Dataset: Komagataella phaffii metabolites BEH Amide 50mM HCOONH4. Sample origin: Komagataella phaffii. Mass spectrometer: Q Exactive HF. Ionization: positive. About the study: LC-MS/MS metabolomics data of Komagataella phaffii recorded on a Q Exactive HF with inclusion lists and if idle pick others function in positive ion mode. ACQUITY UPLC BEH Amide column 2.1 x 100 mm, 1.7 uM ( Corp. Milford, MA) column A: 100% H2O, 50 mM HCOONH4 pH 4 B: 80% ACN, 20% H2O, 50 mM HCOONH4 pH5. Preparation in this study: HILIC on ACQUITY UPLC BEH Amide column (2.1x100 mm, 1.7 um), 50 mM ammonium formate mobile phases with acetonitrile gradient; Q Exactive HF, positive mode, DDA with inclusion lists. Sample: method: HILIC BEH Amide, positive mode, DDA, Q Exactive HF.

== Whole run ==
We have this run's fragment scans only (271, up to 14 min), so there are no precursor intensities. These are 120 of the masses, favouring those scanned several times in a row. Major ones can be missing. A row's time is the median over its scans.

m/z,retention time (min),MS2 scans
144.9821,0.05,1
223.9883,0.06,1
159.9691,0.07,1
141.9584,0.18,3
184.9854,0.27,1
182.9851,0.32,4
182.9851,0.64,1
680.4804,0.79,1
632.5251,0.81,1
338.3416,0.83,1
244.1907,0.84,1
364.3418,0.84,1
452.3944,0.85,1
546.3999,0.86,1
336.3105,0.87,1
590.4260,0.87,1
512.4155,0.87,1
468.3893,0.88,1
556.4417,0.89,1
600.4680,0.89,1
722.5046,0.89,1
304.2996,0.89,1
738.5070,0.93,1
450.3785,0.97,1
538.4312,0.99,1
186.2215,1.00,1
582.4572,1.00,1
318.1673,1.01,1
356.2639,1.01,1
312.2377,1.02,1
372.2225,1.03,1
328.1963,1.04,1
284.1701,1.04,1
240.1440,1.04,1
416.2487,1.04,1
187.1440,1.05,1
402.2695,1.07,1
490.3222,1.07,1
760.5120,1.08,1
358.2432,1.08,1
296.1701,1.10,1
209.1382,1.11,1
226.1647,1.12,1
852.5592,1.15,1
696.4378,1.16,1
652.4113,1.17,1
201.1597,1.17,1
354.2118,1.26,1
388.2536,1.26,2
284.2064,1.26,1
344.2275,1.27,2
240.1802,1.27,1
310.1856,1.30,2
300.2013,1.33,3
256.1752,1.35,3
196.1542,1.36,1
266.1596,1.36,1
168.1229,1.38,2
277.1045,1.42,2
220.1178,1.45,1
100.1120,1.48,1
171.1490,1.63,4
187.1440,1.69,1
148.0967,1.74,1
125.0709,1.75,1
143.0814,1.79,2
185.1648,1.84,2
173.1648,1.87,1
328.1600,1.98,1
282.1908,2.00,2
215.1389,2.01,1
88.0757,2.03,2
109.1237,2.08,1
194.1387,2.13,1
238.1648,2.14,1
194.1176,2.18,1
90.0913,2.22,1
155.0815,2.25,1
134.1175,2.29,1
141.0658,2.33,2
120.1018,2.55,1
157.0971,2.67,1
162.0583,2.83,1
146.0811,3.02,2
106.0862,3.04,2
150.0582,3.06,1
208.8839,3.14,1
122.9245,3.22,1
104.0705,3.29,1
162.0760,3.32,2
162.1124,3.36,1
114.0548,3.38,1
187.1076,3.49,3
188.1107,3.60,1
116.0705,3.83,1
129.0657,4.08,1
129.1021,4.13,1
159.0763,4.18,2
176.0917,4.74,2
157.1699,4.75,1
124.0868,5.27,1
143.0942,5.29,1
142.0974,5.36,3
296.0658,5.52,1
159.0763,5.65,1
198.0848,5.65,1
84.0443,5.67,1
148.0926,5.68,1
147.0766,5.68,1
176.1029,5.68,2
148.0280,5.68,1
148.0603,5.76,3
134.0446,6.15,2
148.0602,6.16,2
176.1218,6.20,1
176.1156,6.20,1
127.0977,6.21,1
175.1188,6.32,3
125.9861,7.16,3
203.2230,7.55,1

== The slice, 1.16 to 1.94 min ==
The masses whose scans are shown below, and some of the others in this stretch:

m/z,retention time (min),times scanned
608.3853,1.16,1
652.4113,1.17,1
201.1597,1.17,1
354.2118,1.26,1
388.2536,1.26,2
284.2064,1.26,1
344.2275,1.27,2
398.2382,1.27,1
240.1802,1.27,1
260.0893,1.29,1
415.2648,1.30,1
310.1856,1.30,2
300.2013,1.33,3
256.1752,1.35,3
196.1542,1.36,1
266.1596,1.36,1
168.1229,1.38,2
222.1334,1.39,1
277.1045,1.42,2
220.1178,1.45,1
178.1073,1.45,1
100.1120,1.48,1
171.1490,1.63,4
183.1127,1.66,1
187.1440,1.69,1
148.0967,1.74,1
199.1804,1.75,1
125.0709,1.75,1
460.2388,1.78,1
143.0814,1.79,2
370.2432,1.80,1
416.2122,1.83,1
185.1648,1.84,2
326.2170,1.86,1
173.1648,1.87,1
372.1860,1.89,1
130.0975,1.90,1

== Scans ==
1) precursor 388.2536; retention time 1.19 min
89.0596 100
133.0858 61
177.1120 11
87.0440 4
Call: Best structure, with high confidence: Octaethylene glycol, OCCOCCOCCOCCOCCOCCOCCOCCO (C16H34O9, [M+NH4]+). Estimated probability 0.91. Class: Organooxygen compounds.
Candidates for C16H34O9 [M+NH4]+, with the chance of each:
Octaethylene glycol, OCCOCCOCCOCCOCCOCCOCCOCCO, p=0.91
none of these, p=0.09
Annotated peaks:
89.0596 C4H9O2+
133.0858 C6H13O3+
177.1120 C8H17O4+

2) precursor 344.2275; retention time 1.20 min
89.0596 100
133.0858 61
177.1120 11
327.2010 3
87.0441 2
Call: Best structure, with high confidence: heptaethylene glycol, OCCOCCOCCOCCOCCOCCOCCO (C14H30O8, [M+NH4]+). Estimated probability 0.96. Class: Organooxygen compounds.
Candidates for C14H30O8 [M+NH4]+, with the chance of each:
heptaethylene glycol, OCCOCCOCCOCCOCCOCCOCCO, p=0.96
none of these, p=0.04
Annotated peaks:
89.0596 C4H9O2+
133.0858 C6H13O3+
177.1120 C8H17O4+

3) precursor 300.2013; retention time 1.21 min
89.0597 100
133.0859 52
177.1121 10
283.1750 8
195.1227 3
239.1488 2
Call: Best structure, with high confidence: Hexaethylene glycol, OCCOCCOCCOCCOCCOCCO (C12H26O7, [M+NH4]+). Estimated probability 0.94. Class: Organooxygen compounds.
Candidates for C12H26O7 [M+NH4]+, with the chance of each:
Hexaethylene glycol, OCCOCCOCCOCCOCCOCCO, p=0.94
none of these, p=0.06
Annotated peaks:
89.0597 C4H9O2+
133.0859 C6H13O3+
283.1750 C12H27O7+

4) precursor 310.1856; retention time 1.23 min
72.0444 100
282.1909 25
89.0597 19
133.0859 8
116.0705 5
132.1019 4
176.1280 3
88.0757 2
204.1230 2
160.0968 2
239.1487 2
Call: C13H28NO7+; most likely C13H27NO7 as [M+H]+. No structure assigned. Estimated probability 0.96.
Candidates for C13H27NO7 [M+H]+, with the chance of each:
O=CNCCOCCOCCOCCOCCOCCO (in silico), p=0.17
none of these, p=0.83
Annotated peaks:
72.0444 C3H6NO+
89.0597 C4H9O2+
116.0705 C5H10NO2+
133.0859 C6H13O3+
282.1909 C12H28NO6+

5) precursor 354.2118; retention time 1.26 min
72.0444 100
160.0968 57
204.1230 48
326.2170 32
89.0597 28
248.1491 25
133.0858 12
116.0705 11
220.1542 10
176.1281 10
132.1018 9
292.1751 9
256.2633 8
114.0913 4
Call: The ion is C15H32NO8+. Estimated probability 0.94. Class: Carboxylic acids and derivatives.
Annotated peaks:
72.0444 C3H6NO+
89.0597 C4H9O2+
116.0705 C5H10NO2+
132.1018 C6H14NO2+
133.0858 C6H13O3+
160.0968 C7H14NO3+
176.1281 C8H18NO3+
204.1230 C9H18NO4+
220.1542 C10H22NO4+
248.1491 C11H22NO5+
292.1751 C13H26NO6+
326.2170 C14H32NO7+

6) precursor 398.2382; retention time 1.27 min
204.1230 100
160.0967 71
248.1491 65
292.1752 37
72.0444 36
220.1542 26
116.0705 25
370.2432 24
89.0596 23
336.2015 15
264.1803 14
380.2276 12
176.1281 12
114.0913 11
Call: The ion is C17H36NO9+. Estimated probability 0.95.
Annotated peaks:
72.0444 C3H6NO+
89.0596 C4H9O2+
114.0913 C6H12NO+
116.0705 C5H10NO2+
160.0967 C7H14NO3+
176.1281 C8H18NO3+
204.1230 C9H18NO4+
220.1542 C10H22NO4+
248.1491 C11H22NO5+
264.1803 C12H26NO5+
292.1752 C13H26NO6+
336.2015 C15H30NO7+
370.2432 C16H36NO8+
380.2276 C17H34NO8+

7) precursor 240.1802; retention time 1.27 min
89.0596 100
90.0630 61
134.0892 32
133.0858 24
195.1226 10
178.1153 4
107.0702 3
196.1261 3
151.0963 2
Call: [M+NH4]+ of C10H22O5, probably 3,6,9,12-Tetraoxatetradecan-1-ol, CCOCCOCCOCCOCCO. Much of the strong signal is not assigned to this ion.

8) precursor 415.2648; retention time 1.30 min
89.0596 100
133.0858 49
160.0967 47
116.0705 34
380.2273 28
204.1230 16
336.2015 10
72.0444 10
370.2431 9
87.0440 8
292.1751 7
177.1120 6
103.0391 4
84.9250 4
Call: The ion is C17H39N2O9+. This ion alone may not settle the call. Estimated probability 0.93.
Annotated peaks:
72.0444 C3H6NO+
87.0440 C4H7O2+
89.0596 C4H9O2+
116.0705 C5H10NO2+
133.0858 C6H13O3+
160.0967 C7H14NO3+
177.1120 C8H17O4+
204.1230 C9H18NO4+
336.2015 C15H30NO7+
370.2431 C16H36NO8+
380.2273 C17H34NO8+

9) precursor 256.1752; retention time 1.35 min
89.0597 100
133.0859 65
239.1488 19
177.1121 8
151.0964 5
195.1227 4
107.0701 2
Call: Best structure, with high confidence: pentaethylene glycol, OCCOCCOCCOCCOCCO (C10H22O6, [M+NH4]+). Estimated probability 0.91. Class: Organooxygen compounds.
Candidates for C10H22O6 [M+NH4]+, with the chance of each:
pentaethylene glycol, OCCOCCOCCOCCOCCO, p=0.91
none of these, p=0.09
Annotated peaks:
89.0597 C4H9O2+
133.0859 C6H13O3+
151.0964 C6H15O4+
177.1121 C8H17O4+
195.1227 C8H19O5+
239.1488 C10H23O6+

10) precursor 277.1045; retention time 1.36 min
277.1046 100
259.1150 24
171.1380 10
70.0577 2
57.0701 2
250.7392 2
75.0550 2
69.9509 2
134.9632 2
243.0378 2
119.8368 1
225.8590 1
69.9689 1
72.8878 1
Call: Appears at about the same time as scan 9, and the two masses fit one molecule, C10H22O6, as [M+NH4]+ there and [M+K]+ here. So this ion is probably C10H22KO6+.

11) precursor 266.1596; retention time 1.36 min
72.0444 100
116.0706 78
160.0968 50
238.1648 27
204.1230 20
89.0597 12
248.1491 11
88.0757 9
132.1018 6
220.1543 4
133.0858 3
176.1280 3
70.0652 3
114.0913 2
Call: C11H24NO6+; most likely C11H23NO6 as [M+H]+. No structure assigned. Estimated probability 0.98. Class: Carboxylic acids and derivatives.
Candidates for C11H23NO6 [M+H]+, with the chance of each:
O=CNCCOCCOCCOCCOCCO (in silico), p=0.19
none of these, p=0.81
Annotated peaks:
72.0444 C3H6NO+
88.0757 C4H10NO+
89.0597 C4H9O2+
116.0706 C5H10NO2+
132.1018 C6H14NO2+
160.0968 C7H14NO3+
204.1230 C9H18NO4+
238.1648 C10H24NO5+
248.1491 C11H22NO5+

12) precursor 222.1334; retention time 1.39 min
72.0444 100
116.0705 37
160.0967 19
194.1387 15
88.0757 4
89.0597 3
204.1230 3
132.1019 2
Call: The ion is C9H20NO5+. Estimated probability 0.98. Class: Carboxylic acids and derivatives.
Annotated peaks:
72.0444 C3H6NO+
116.0705 C5H10NO2+
160.0967 C7H14NO3+
194.1387 C8H20NO4+

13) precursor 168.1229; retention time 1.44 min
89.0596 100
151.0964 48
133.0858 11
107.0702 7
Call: [M+NH4]+ of C6H14O4, probably Triethylene glycol, OCCOCCOCCO. Estimated probability 0.81. Class: Organooxygen compounds.
Candidates for C6H14O4 [M+NH4]+, with the chance of each:
Triethylene glycol, OCCOCCOCCO, p=0.81
none of these, p=0.19
Annotated peaks:
89.0596 C4H9O2+
107.0702 C4H11O3+
133.0858 C6H13O3+
151.0964 C6H15O4+

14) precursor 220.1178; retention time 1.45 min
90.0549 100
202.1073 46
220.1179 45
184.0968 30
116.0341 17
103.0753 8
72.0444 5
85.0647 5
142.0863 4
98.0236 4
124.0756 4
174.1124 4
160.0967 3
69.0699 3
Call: Putatively pantothenic acid (C9H17NO5, [M+H]+): C(CC(=O)O)NC(=O)C(O)C(C)(C)CO. Belongs to Organic oxygen compounds > Organooxygen compounds.
Annotated peaks:
69.0699 C5H9+
72.0444 C3H6NO+
85.0647 C5H9O+
90.0549 C3H8NO2+
98.0236 C4H4NO2+
103.0753 C5H11O2+
116.0341 C4H6NO3+
124.0756 C7H10NO+
142.0863 C7H12NO2+
160.0967 C7H14NO3+
174.1124 C8H16NO3+
184.0968 C9H14NO3+
202.1073 C9H16NO4+
220.1179 C9H18NO5+ (precursor)

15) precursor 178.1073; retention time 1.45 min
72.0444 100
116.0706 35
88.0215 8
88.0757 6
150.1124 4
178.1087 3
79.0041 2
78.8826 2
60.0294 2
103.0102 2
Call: C7H16NO4+; most likely C7H15NO4 as [M+H]+. No structure assigned. Estimated probability 0.96.
Candidates for C7H15NO4 [M+H]+, with the chance of each:
2-(2-hydroxyethoxy)ethyl N,N-dimethylcarbamate, CN(C)C(=O)OCCOCCO, p=0.48
none of these, p=0.52
Annotated peaks:
72.0444 C3H6NO+
88.0757 C4H10NO+
116.0706 C5H10NO2+
150.1124 C6H16NO3+
178.1087 C7H16NO4+ (precursor)

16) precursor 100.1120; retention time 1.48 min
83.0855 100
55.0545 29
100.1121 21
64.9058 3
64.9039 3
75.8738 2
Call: The ion is C6H14N+. Estimated probability 1.00.
Annotated peaks:
55.0545 C4H7+
83.0855 C6H11+
100.1121 C6H14N+ (precursor)

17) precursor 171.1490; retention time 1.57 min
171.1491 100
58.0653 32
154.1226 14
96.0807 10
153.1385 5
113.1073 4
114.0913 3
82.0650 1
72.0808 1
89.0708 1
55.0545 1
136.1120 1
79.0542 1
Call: C9H19N2O+; most likely C9H18N2O as [M+H]+. No structure assigned. Estimated probability 0.98.
Candidates for C9H18N2O [M+H]+, with the chance of each:
CC1(C)CC(=NO)CC(C)(C)N1, p=0.38
none of these, p=0.62
Annotated peaks:
58.0653 C3H8N+
96.0807 C6H10N+
113.1073 C6H13N2+
114.0913 C6H12NO+
153.1385 C9H17N2+
154.1226 C9H16NO+
171.1491 C9H19N2O+ (precursor)

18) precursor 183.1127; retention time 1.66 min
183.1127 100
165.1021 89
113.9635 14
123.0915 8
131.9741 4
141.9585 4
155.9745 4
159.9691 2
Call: The ion is C9H15N2O2+. Estimated probability 0.99.
Annotated peaks:
123.0915 C7H11N2+
165.1021 C9H13N2O+
183.1127 C9H15N2O2+ (precursor)

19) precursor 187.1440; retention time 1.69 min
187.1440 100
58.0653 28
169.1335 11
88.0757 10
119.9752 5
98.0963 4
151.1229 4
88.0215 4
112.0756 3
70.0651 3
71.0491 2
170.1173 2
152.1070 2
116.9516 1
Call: The ion is C9H19N2O2+. Estimated probability 0.96.
Annotated peaks:
58.0653 C3H8N+
70.0651 C4H8N+
71.0491 C4H7O+
88.0757 C4H10NO+
98.0963 C6H12N+
112.0756 C6H10NO+
151.1229 C9H15N2+
152.1070 C9H14NO+
169.1335 C9H17N2O+
170.1173 C9H16NO2+
187.1440 C9H19N2O2+ (precursor)

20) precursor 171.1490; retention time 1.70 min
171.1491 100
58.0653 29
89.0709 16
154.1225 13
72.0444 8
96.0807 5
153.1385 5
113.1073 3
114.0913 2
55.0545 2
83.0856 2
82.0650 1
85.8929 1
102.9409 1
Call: C9H19N2O+; most likely C9H18N2O as [M+H]+. No structure assigned. Estimated probability 0.84.
Candidates for C9H18N2O [M+H]+, with the chance of each:
CC1(C)CC(=NO)CC(C)(C)N1, p=0.10
none of these, p=0.90
Annotated peaks:
55.0545 C4H7+
58.0653 C3H8N+
72.0444 C3H6NO+
82.0650 C5H8N+
83.0856 C6H11+
89.0709 C3H9N2O+
96.0807 C6H10N+
113.1073 C6H13N2+
114.0913 C6H12NO+
153.1385 C9H17N2+
154.1225 C9H16NO+
171.1491 C9H19N2O+ (precursor)

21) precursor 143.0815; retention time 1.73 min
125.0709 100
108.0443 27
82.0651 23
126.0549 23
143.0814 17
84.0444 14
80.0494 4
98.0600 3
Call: C6H11N2O2+; most likely C6H10N2O2 as [M+H]+. No structure assigned. Estimated probability 0.87.
Annotated peaks:
82.0651 C5H8N+
84.0444 C4H6NO+
108.0443 C6H6NO+
125.0709 C6H9N2O+
126.0549 C6H8NO2+
143.0814 C6H11N2O2+ (precursor)

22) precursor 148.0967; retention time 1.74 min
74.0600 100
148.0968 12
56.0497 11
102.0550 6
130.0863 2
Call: The ion is C6H14NO3+. Estimated probability 1.00. Class: Carboxylic acids and derivatives.
Annotated peaks:
56.0497 C3H6N+
74.0600 C3H8NO+
102.0550 C4H8NO2+
148.0968 C6H14NO3+ (precursor)

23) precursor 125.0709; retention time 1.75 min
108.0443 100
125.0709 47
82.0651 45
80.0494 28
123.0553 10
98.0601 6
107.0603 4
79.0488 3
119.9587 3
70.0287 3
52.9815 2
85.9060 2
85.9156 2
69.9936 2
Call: Appears at about the same time as scan 21, and the two masses fit one molecule, C6H10N2O2, as [M+H]+ there and [M+H-H2O]+ here. That would make the ion C6H9N2O+.
Annotated peaks:
80.0494 C5H6N+
82.0651 C5H8N+
98.0601 C5H8NO+
107.0603 C6H7N2+
108.0443 C6H6NO+
125.0709 C6H9N2O+ (precursor)

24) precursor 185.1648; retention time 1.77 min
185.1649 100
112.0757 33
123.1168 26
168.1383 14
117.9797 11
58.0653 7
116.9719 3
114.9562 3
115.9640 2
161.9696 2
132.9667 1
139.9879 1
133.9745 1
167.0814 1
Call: The ion is C10H21N2O+. Estimated probability 0.96.
Annotated peaks:
58.0653 C3H8N+
112.0757 C6H10NO+
123.1168 C9H15+
168.1383 C10H18NO+
185.1649 C10H21N2O+ (precursor)

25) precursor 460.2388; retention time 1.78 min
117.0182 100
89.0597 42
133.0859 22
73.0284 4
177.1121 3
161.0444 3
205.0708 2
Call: [M+NH4]+ of C18H34O12; best candidate, uncertain: bis[2-[2-[2-(2-hydroxyethoxy)ethoxy]ethoxy]ethyl], O=C(OCCOCCOCCOCCO)C(=O)OCCOCCOCCOCCO. Estimated probability 0.52. Class: Carboxylic acids and derivatives.
Candidates for C18H34O12 [M+NH4]+, with the chance of each:
bis[2-[2-[2-(2-hydroxyethoxy)ethoxy]ethoxy]ethyl], O=C(OCCOCCOCCOCCO)C(=O)OCCOCCOCCOCCO, p=0.52
O=C(O)C(=O)OCCOCCOCCOCCOCCOCCOCCOCCO (in silico), p=0.03
none of these, p=0.45
Annotated peaks:
73.0284 C3H5O2+
89.0597 C4H9O2+
117.0182 C4H5O4+
133.0859 C6H13O3+

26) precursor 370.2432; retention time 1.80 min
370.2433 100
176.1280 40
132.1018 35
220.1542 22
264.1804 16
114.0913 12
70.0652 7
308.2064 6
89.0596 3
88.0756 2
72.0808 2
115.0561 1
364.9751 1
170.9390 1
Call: C16H36NO8+; most likely C16H35NO8 as [M+H]+. No structure assigned. Estimated probability 0.91.
Annotated peaks:
70.0652 C4H8N+
72.0808 C4H10N+
88.0756 C4H10NO+
89.0596 C4H9O2+
114.0913 C6H12NO+
132.1018 C6H14NO2+
176.1280 C8H18NO3+
220.1542 C10H22NO4+
264.1804 C12H26NO5+
308.2064 C14H30NO6+
370.2433 C16H36NO8+ (precursor)

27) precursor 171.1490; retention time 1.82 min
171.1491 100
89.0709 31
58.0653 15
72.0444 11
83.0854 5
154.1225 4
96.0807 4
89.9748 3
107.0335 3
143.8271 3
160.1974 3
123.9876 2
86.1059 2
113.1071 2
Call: C9H19N2O+; most likely C9H18N2O as [M+H]+. No structure assigned. Estimated probability 0.99.
Annotated peaks:
58.0653 C3H8N+
72.0444 C3H6NO+
83.0854 C6H11+
89.0709 C3H9N2O+
96.0807 C6H10N+
113.1071 C6H13N2+
154.1225 C9H16NO+
171.1491 C9H19N2O+ (precursor)

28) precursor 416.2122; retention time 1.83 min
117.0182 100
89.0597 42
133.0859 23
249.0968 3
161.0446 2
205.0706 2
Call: C16H34NO11+; most likely C16H30O11 as [M+NH4]+. No structure assigned. Estimated probability 0.84.
Candidates for C16H30O11 [M+NH4]+, with the chance of each:
O=C(O)C(=O)OCCOCCOCCOCCOCCOCCOCCO (in silico), p=0.19
none of these, p=0.81
Annotated peaks:
89.0597 C4H9O2+
117.0182 C4H5O4+
133.0859 C6H13O3+

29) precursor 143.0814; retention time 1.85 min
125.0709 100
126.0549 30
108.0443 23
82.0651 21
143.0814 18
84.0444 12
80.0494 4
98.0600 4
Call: C6H11N2O2+; most likely C6H10N2O2 as [M+H]+. No structure assigned. Estimated probability 0.87.
Annotated peaks:
80.0494 C5H6N+
82.0651 C5H8N+
84.0444 C4H6NO+
108.0443 C6H6NO+
125.0709 C6H9N2O+
126.0549 C6H8NO2+
143.0814 C6H11N2O2+ (precursor)

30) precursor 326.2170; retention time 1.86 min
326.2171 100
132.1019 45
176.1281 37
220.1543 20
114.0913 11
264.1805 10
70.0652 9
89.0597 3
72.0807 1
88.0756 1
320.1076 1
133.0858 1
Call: C14H32NO7+; most likely C14H31NO7 as [M+H]+. No structure assigned. Estimated probability 0.93.
Candidates for C14H31NO7 [M+H]+, with the chance of each:
OCCOCCOCCNCCOCCOCCOCCO, p=0.41
OCCOCCOCCN(CCOCCO)CCOCCO, p=0.21
2-[bis[2-[2-(2-hydroxyethoxy)ethoxy]ethyl]amino]ethanol, OCCOCCOCCN(CCO)CCOCCOCCO, p=0.12
OCCOCCNCCOCCOCCOCCOCCO, p=0.04
OCCOCCOCCOCCN(CCO)CCOCCO, p=0.04
none of these, p=0.18
Annotated peaks:
70.0652 C4H8N+
89.0597 C4H9O2+
114.0913 C6H12NO+
132.1019 C6H14NO2+
176.1281 C8H18NO3+
220.1543 C10H22NO4+
264.1805 C12H26NO5+
326.2171 C14H32NO7+ (precursor)

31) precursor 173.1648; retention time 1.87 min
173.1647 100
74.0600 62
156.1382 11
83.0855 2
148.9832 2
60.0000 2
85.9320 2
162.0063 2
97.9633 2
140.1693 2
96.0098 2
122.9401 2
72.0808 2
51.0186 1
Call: [M+H]+ of C9H20N2O; best candidate, uncertain: 1-hydroxy-2,2,6,6-tetramethylpiperidin-4-amine, CC1(C)CC(N)CC(C)(C)N1O. Estimated probability 0.50.
Candidates for C9H20N2O [M+H]+, with the chance of each:
1-hydroxy-2,2,6,6-tetramethylpiperidin-4-amine, CC1(C)CC(N)CC(C)(C)N1O, p=0.50
none of these, p=0.50
Annotated peaks:
74.0600 C3H8NO+
156.1382 C9H18NO+
173.1647 C9H21N2O+ (precursor)

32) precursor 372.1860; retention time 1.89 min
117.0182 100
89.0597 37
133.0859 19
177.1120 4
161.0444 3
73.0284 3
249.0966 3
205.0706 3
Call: C14H30NO10+; most likely C14H26O10 as [M+NH4]+. No structure assigned. Estimated probability 0.88.
Candidates for C14H26O10 [M+NH4]+, with the chance of each:
O=C(O)C(=O)OCCOCCOCCOCCOCCOCCO (in silico), p=0.22
none of these, p=0.78
Annotated peaks:
89.0597 C4H9O2+
117.0182 C4H5O4+
133.0859 C6H13O3+

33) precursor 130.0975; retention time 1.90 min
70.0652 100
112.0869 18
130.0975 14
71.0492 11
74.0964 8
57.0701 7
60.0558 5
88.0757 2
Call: C5H12N3O+; most likely C5H11N3O as [M+H]+. No structure assigned. Estimated probability 0.87.
Candidates for C5H11N3O [M+H]+, with the chance of each:
4-guanidinobutanal, N=C(N)NCCCC=O, p=0.30
2-hydroxypyrrolidine-1-carboximidamide, N=C(N)N1CCCC1O, p=0.15
none of these, p=0.55
Annotated peaks:
57.0701 C4H9+
70.0652 C4H8N+
71.0492 C4H7O+
74.0964 C4H12N+
112.0869 C5H10N3+
130.0975 C5H12N3O+ (precursor)

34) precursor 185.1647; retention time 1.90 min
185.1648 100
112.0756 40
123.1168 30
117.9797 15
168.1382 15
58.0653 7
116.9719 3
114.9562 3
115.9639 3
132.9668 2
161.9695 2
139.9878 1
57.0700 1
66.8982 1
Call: The ion is C10H21N2O+. A better scan would help confirm this. Estimated probability 0.94.
Annotated peaks:
58.0653 C3H8N+
112.0756 C6H10NO+
123.1168 C9H15+
168.1382 C10H18NO+
185.1648 C10H21N2O+ (precursor)

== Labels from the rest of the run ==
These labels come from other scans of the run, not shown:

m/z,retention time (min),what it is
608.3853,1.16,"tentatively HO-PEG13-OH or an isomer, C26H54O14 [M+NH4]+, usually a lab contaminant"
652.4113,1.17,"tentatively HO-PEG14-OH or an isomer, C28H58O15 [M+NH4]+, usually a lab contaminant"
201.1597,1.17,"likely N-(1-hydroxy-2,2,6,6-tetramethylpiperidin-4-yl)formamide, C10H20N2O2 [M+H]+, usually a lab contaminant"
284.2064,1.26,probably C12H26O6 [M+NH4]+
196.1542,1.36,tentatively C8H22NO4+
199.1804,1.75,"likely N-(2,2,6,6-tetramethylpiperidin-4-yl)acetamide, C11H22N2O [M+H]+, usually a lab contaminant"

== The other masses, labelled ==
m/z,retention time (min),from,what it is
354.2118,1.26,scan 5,"C15H32NO8+, in a PEG-type series, so probably a contaminant"
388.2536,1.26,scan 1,"Octaethylene glycol, C16H34O9 [M+NH4]+, usually a lab contaminant"
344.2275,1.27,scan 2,"heptaethylene glycol, C14H30O8 [M+NH4]+, usually a lab contaminant"
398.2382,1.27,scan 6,"C17H36NO9+, in a PEG-type series, so probably a contaminant"
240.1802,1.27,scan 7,"likely 3,6,9,12-Tetraoxatetradecan-1-ol, C10H22O5 [M+NH4]+ (the spectrum may be mixed), usually a lab contaminant"
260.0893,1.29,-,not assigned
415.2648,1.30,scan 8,probably C17H39N2O9+
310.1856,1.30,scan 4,"probably C13H27NO7 [M+H]+, in a PEG-type series, so probably a contaminant"
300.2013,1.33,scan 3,"Hexaethylene glycol, C12H26O7 [M+NH4]+, usually a lab contaminant"
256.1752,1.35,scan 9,"pentaethylene glycol, C10H22O6 [M+NH4]+, usually a lab contaminant"
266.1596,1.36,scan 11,"probably C11H23NO6 [M+H]+, in a PEG-type series, so probably a contaminant"
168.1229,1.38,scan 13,"likely Triethylene glycol, C6H14O4 [M+NH4]+, usually a lab contaminant"
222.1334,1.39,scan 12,"C9H20NO5+, in a PEG-type series, so probably a contaminant"
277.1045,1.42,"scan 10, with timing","probably [M+K]+ of the molecule that gives 256.1752 (pentaethylene glycol), usually a lab contaminant"
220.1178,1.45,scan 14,"putatively pantothenic acid, C9H17NO5 [M+H]+"
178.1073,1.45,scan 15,"probably C7H15NO4 [M+H]+, in a PEG-type series, so probably a contaminant"
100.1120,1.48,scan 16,C6H14N+
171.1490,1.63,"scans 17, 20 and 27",probably C9H18N2O [M+H]+
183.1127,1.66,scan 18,C9H15N2O2+
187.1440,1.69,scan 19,C9H19N2O2+
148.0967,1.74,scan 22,C6H14NO3+
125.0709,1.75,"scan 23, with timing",probably [M+H-H2O]+ of the molecule that gives 143.0814 (C6H10N2O2)
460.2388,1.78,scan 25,"tentatively bis[2-[2-[2-(2-hydroxyethoxy)ethoxy]ethoxy]ethyl], C18H34O12 [M+NH4]+, usually a lab contaminant"
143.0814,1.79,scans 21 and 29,probably C6H10N2O2 [M+H]+
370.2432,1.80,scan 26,"probably C16H35NO8 [M+H]+, in a PEG-type series, so probably a contaminant"
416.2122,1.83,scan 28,probably C16H30O11 [M+NH4]+
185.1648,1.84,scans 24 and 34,C10H21N2O+
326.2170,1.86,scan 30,"probably C14H31NO7 [M+H]+, in a PEG-type series, so probably a contaminant"
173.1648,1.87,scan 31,"tentatively 1-hydroxy-2,2,6,6-tetramethylpiperidin-4-amine, C9H20N2O [M+H]+"
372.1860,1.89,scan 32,probably C14H26O10 [M+NH4]+
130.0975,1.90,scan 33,probably C5H11N3O [M+H]+

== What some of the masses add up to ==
- At 1.35 min, 2 masses probably come from one molecule, pentaethylene glycol (C10H22O6), usually a lab contaminant: 256.1752 [M+NH4]+ and 277.1045 [M+K]+.
- At 1.79 min, 2 masses probably come from one molecule, C6H10N2O2: 143.0814 [M+H]+ and 125.0709 [M+H-H2O]+.